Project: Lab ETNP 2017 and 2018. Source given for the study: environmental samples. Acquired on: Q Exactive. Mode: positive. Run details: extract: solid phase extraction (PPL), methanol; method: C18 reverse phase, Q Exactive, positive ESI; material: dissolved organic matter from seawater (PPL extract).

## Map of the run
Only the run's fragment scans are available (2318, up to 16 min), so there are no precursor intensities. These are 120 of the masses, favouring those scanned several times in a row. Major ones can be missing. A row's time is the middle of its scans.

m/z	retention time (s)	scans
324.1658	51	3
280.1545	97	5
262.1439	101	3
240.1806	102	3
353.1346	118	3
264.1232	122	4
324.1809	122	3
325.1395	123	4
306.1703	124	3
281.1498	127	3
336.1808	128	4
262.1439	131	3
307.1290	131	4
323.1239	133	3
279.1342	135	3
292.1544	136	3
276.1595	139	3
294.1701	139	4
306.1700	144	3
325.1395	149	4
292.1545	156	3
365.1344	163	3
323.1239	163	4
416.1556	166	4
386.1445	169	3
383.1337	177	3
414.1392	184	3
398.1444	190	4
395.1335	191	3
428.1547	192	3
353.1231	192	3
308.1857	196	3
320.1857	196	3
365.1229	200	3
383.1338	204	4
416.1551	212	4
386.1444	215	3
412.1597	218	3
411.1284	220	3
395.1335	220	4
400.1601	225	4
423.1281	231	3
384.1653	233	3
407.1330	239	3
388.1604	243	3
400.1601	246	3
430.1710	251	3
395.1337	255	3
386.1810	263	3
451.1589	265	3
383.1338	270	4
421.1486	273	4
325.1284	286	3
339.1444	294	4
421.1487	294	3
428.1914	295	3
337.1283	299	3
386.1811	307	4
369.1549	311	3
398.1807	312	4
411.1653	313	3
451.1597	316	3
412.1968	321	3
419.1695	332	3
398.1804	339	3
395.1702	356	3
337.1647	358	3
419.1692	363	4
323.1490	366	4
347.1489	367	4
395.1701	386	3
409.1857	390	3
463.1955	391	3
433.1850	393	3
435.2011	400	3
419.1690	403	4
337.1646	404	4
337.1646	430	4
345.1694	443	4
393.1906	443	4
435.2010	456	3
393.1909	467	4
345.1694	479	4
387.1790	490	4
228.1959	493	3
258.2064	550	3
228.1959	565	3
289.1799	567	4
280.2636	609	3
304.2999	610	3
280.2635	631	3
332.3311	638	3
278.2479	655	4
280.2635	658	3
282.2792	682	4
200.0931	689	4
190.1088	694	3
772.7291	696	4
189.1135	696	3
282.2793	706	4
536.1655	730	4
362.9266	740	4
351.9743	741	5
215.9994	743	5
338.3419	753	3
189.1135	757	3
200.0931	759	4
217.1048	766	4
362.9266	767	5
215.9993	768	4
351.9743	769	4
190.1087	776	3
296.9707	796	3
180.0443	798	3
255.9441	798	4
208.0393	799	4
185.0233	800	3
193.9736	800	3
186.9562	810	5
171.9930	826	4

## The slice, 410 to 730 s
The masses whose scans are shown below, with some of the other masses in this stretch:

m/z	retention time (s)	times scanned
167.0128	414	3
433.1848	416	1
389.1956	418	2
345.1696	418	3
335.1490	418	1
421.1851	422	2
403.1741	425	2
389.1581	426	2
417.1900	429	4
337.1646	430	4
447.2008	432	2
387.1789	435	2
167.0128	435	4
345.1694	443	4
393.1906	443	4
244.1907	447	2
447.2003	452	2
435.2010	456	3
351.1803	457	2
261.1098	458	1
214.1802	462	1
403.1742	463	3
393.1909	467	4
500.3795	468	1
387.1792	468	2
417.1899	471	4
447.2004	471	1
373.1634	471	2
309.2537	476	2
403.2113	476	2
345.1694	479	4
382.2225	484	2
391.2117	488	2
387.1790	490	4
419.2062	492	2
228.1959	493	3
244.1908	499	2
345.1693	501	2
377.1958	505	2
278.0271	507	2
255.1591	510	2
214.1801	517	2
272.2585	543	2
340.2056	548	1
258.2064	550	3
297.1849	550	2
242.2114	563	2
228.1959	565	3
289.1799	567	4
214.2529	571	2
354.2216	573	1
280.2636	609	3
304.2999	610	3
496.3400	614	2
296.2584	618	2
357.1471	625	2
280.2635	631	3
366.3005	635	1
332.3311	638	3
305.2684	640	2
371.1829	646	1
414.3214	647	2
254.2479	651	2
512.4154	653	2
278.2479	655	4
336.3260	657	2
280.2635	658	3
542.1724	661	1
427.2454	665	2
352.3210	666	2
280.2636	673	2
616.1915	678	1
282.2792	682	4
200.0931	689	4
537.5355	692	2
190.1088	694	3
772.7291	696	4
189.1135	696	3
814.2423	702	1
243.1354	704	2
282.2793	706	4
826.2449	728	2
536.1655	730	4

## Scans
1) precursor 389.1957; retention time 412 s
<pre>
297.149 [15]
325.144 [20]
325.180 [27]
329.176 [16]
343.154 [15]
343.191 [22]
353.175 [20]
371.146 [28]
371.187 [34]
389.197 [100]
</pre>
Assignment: Likely formula C22H28O6 ([M+H]+, ion C22H29O6+). Estimated probability 0.74.
Assigned peaks: 297.149 C19H21O3+; 325.144 C20H21O4+; 325.180 C21H25O3+; 343.154 C20H23O5+; 343.191 C21H27O4+; 353.175 C22H25O4+; 389.197 precursor

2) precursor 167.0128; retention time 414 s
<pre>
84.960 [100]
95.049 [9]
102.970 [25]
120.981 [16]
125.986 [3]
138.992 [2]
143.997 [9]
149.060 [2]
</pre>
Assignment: Likely inorganic or metal-containing ion. Estimated probability 0.80.

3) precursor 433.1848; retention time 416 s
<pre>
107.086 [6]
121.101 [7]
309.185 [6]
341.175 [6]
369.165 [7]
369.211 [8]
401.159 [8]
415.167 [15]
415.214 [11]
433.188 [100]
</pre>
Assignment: Likely formula C23H28O8 ([M+H]+, ion C23H29O8+). A better scan would help confirm this. Estimated probability 0.78.
Candidates for C23H28O8 [M+H]+, with the chance of each: CC1(C)OC(=O)C=CC2(C)C1CC(=O)C1(C)C2CCC2(C)C(C(=O)O)OC(=O)C3OC321: 38%; none of these: 62%
Assigned peaks: 107.086 C8H11+; 121.101 C9H13+; 309.185 C21H25O2+; 341.175 C21H25O4+; 401.159 C22H25O7+; 433.188 precursor

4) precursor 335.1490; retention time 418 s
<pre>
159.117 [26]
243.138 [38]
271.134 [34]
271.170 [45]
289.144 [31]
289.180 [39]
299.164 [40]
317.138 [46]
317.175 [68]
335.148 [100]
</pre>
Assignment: Likely formula C18H22O6 ([M+H]+, ion C18H23O6+). Estimated probability 0.73.
Assigned peaks: 159.117 C12H15+; 243.138 C16H19O2+; 271.134 C17H19O3+; 289.144 C17H21O4+; 317.138 C18H21O5+; 335.148 precursor

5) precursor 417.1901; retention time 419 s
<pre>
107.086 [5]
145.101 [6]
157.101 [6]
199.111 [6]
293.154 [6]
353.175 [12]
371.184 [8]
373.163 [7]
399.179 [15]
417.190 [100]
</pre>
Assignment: Ion formula C23H29O7+; adduct and structure open. A better scan would help confirm this. Estimated probability 0.92.
Assigned peaks: 107.086 C8H11+; 145.101 C11H13+; 157.101 C12H13+; 199.111 C14H15O+; 293.154 C20H21O2+; 353.175 C22H25O4+; 417.190 precursor

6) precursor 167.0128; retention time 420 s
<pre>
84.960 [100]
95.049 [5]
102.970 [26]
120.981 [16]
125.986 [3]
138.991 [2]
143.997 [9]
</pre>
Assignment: Likely inorganic or metal-containing ion. Estimated probability 0.80.

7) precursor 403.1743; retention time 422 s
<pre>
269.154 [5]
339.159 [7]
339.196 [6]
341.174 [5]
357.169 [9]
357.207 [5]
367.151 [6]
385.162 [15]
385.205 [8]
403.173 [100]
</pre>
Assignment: Best ion formula, uncertain: C22H27O7+. A better scan would help confirm this. Estimated probability 0.86.
Assigned peaks: 269.154 C18H21O2+; 339.159 C21H23O4+; 357.169 C21H25O5+; 403.173 precursor

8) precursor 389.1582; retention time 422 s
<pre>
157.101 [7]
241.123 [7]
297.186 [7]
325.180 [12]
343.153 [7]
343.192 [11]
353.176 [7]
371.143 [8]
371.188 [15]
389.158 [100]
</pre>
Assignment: Best ion formula, uncertain: C19H26NaO7+. Estimated probability 0.74.
Assigned peaks: 157.101 C12H13+; 241.123 C16H17O2+; 389.158 precursor

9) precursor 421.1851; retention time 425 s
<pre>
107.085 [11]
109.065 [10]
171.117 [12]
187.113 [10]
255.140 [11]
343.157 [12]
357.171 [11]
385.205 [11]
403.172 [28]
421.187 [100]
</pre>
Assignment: Best ion formula, uncertain: C22H29O8+.

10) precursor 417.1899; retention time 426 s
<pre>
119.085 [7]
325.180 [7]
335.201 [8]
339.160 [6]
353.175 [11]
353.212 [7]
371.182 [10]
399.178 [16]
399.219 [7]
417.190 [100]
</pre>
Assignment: Ion formula C23H29O7+; adduct and structure open. A better scan would help confirm this. Estimated probability 0.94.
Assigned peaks: 119.085 C9H11+; 325.180 C21H25O3+; 339.160 C21H23O4+; 353.175 C22H25O4+; 417.190 precursor

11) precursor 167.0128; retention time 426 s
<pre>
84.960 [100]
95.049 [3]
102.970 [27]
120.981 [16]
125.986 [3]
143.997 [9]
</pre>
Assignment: Likely inorganic or metal-containing ion. Estimated probability 0.80.

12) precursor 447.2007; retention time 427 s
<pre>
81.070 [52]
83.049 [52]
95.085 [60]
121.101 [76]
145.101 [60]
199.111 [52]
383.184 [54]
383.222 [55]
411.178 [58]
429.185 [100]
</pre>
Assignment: Best ion formula, uncertain: C24H31O8+. Estimated probability 0.60.
Assigned peaks: 81.070 C6H9+; 83.049 C5H7O+; 95.085 C7H11+; 121.101 C9H13+; 145.101 C11H13+; 199.111 C14H15O+

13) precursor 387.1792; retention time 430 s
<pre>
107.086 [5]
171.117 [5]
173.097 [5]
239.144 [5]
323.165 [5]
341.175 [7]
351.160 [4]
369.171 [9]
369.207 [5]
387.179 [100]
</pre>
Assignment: Ion formula C22H27O6+; adduct and structure open. A better scan would help confirm this. Estimated probability 0.92.
Assigned peaks: 107.086 C8H11+; 171.117 C13H15+; 173.097 C12H13O+; 239.144 C17H19O+; 323.165 C21H23O3+; 341.175 C21H25O4+; 351.160 C22H23O4+; 369.171 C22H25O5+; 387.179 precursor

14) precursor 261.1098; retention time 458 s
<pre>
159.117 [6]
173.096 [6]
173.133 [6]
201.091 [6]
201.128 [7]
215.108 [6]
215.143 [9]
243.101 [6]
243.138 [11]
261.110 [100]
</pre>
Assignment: Likely formula C13H18O4 ([M+Na]+, ion C13H18NaO4+). Estimated probability 0.88.
Assigned peaks: 159.117 C12H15+; 173.096 C12H13O+; 201.091 C13H13O2+; 261.110 precursor

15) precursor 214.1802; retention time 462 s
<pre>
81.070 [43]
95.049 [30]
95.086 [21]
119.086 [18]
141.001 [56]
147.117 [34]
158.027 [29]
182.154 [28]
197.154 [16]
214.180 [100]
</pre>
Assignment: Likely formula C12H23NO2 ([M+H]+, ion C12H24NO2+). Estimated probability 0.93.
Assigned peaks: 81.070 C6H9+; 95.049 C6H7O+; 95.086 C7H11+; 119.086 C9H11+; 147.117 C11H15+; 182.154 C11H20NO+; 197.154 C12H21O2+; 214.180 precursor

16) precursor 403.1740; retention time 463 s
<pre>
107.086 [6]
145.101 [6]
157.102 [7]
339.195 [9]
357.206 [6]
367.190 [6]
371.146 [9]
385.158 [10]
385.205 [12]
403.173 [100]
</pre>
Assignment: Best ion formula, uncertain: C22H27O7+. A better scan would help confirm this. Estimated probability 0.86.
Assigned peaks: 107.086 C8H11+; 145.101 C11H13+; 157.102 C12H13+; 403.173 precursor

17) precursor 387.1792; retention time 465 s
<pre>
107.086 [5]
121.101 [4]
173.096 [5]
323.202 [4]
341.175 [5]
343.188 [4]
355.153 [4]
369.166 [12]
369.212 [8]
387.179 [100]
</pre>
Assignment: Best ion formula, uncertain: C22H27O6+. A better scan would help confirm this. Estimated probability 0.82.
Assigned peaks: 107.086 C8H11+; 121.101 C9H13+; 173.096 C12H13O+; 341.175 C21H25O4+; 355.153 C21H23O5+; 387.179 precursor

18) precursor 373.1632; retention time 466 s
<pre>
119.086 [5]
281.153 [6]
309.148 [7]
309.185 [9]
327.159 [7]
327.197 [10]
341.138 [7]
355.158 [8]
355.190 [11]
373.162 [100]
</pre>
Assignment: Best ion formula, uncertain: C19H26NaO6+. Estimated probability 0.74.
Assigned peaks: 119.086 C9H11+; 281.153 C19H21O2+; 373.162 precursor

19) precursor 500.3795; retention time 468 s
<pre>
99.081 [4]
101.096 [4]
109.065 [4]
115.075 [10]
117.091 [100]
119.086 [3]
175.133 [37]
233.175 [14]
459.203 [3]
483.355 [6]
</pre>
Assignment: [M+NH4]+ of C24H50O9, probably PPG (8), CC(O)COC(C)COC(C)COC(C)COC(C)COC(C)COC(C)COC(C)CO. Estimated probability 0.76. Likely class: Organooxygen compounds.
Candidates for C24H50O9 [M+NH4]+, with the chance of each: PPG (8), CC(O)COC(C)COC(C)COC(C)COC(C)COC(C)COC(C)COC(C)CO: 76%; OCCCOCCCOCCCOCCCOCCCOCCCOCCCOCCCO: 5%; CC(O)COC(C)COC(C)COC(C)COCC(C)OCC(C)OCC(C)OCC(C)O: 4%; none of these: 15%
Assigned peaks: 99.081 C6H11O+; 115.075 C6H11O2+; 117.091 C6H13O2+; 175.133 C9H19O3+; 233.175 C12H25O4+

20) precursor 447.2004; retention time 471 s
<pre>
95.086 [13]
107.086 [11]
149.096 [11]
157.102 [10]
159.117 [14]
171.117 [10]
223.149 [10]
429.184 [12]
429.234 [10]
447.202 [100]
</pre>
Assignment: Best ion formula, uncertain: C24H31O8+. Estimated probability 0.50.
Assigned peaks: 95.086 C7H11+; 107.086 C8H11+; 149.096 C10H13O+; 157.102 C12H13+; 159.117 C12H15+; 171.117 C13H15+; 223.149 C17H19+; 447.202 precursor

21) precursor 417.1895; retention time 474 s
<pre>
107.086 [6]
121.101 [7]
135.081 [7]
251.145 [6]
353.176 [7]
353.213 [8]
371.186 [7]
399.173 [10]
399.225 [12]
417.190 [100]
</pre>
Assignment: Ion formula C23H29O7+; adduct and structure open. A better scan would help confirm this. Estimated probability 0.92.
Assigned peaks: 107.086 C8H11+; 121.101 C9H13+; 135.081 C9H11O+; 353.176 C22H25O4+; 371.186 C22H27O5+; 417.190 precursor

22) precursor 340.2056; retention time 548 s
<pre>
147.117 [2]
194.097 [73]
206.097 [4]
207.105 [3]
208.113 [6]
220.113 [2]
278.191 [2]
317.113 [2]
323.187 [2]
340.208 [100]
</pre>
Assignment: Tentative formulas, best first: C25H26N+ 0.71; C17H30N3O2S+ 0.12. If C25H26N+: assigned ions: 208.113 C15H14N+, 206.097 C15H12N+, 194.097 C14H12N+.

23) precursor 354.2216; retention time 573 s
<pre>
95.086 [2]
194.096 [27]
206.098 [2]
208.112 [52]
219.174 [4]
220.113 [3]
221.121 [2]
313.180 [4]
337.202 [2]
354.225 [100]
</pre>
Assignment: Tentative formulas, best first: C26H28N+ 0.65. If C26H28N+: fragments: 220.113 C16H14N+, 208.112 C15H14N+, 194.096 C14H12N+.

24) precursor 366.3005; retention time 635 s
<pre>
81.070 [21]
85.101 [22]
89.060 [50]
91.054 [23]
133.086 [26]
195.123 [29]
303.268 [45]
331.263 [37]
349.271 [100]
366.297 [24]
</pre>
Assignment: Ion formula C22H40NO3+; adduct and structure open. Estimated probability 1.00.
Assigned peaks: 81.070 C6H9+; 85.101 C6H13+; 91.054 C7H7+; 303.268 C21H35O+; 331.263 C22H35O2+; 366.297 precursor

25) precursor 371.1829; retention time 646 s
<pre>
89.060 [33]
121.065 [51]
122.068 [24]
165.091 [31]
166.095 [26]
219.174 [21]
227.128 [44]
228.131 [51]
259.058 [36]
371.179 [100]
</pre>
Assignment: By mass alone: 165.091 C10H13O2+, 121.065 C8H9O+, 89.060 C4H9O2+.

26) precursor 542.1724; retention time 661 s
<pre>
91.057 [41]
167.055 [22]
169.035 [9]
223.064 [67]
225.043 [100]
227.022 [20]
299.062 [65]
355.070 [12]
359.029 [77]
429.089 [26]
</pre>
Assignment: Likely siloxane background ion. Estimated probability 0.95.

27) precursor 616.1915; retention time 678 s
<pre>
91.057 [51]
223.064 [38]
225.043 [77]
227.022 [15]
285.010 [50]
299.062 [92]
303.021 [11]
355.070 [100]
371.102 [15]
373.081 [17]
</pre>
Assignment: Likely siloxane background ion. Estimated probability 0.95.

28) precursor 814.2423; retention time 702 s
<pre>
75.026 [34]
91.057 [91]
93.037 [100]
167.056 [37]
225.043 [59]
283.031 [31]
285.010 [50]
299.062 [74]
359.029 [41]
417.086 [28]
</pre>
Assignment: Likely siloxane background ion. Estimated probability 0.95.

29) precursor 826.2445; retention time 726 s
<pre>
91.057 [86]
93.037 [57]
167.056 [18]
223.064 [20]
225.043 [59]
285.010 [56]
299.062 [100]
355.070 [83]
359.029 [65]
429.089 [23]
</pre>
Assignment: Likely siloxane background ion. Estimated probability 0.95.

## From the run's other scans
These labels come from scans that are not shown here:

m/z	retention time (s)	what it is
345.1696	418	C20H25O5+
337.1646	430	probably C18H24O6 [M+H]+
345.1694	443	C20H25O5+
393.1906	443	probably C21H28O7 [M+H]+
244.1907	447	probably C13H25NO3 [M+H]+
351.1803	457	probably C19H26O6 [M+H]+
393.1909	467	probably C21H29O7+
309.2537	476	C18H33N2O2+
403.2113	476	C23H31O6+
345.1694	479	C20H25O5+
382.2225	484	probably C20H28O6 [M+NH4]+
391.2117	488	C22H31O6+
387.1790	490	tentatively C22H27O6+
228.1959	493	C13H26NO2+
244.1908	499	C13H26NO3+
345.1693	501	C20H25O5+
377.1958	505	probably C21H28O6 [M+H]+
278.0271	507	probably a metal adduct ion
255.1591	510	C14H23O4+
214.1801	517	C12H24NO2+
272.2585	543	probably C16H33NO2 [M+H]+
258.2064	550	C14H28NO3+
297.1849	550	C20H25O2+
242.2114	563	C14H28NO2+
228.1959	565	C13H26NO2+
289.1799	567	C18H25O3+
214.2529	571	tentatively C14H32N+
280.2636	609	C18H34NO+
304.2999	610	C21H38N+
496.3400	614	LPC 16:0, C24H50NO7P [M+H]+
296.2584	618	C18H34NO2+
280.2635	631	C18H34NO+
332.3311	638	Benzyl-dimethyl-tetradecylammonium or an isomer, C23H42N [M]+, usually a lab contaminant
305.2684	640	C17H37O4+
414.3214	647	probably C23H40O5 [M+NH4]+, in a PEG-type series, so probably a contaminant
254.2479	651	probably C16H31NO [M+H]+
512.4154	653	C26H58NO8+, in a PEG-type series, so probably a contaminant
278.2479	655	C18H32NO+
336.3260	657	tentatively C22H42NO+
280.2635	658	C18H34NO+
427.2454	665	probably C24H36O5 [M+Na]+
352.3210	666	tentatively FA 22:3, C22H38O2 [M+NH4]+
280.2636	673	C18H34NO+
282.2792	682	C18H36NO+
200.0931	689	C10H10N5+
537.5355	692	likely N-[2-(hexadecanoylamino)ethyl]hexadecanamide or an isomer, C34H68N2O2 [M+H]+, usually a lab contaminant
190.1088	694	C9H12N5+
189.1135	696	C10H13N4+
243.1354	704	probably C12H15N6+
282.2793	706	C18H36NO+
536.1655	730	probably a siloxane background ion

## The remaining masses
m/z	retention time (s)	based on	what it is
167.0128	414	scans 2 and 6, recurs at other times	probably an inorganic or metal-containing ion (perhaps background, or a peak's tail)
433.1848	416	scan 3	probably C23H28O8 [M+H]+
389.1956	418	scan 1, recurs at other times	probably C22H28O6 [M+H]+ (perhaps background, or a peak's tail)
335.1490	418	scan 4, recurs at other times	probably C18H22O6 [M+H]+ (perhaps background, or a peak's tail)
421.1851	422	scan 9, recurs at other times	tentatively C22H29O8+ (perhaps background, or a peak's tail)
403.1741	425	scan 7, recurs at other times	tentatively C22H27O7+ (perhaps background, or a peak's tail)
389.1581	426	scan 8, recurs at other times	tentatively C19H26NaO7+ (perhaps background, or a peak's tail)
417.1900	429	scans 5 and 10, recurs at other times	probably C23H29O7+ (perhaps background, or a peak's tail)
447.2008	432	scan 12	tentatively C24H31O8+
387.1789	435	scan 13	probably C22H27O6+
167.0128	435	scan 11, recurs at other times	probably an inorganic or metal-containing ion (perhaps background, or a peak's tail)
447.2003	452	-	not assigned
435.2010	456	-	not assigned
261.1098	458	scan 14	probably C13H18O4 [M+Na]+
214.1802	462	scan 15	probably C12H23NO2 [M+H]+
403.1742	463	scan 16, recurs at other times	tentatively C22H27O7+ (perhaps background, or a peak's tail)
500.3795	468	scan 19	likely PPG (8), C24H50O9 [M+NH4]+, usually a lab contaminant
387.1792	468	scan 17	tentatively C22H27O6+
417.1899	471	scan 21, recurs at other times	probably C23H29O7+ (perhaps background, or a peak's tail)
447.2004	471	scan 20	tentatively C24H31O8+
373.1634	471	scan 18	tentatively C19H26NaO6+
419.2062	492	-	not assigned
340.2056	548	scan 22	not assigned
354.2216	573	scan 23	not assigned
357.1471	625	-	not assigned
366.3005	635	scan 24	C22H40NO3+
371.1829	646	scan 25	not assigned
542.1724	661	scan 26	probably a siloxane background ion
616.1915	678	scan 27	probably a siloxane background ion
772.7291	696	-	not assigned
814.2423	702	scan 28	probably a siloxane background ion
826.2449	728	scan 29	probably a siloxane background ion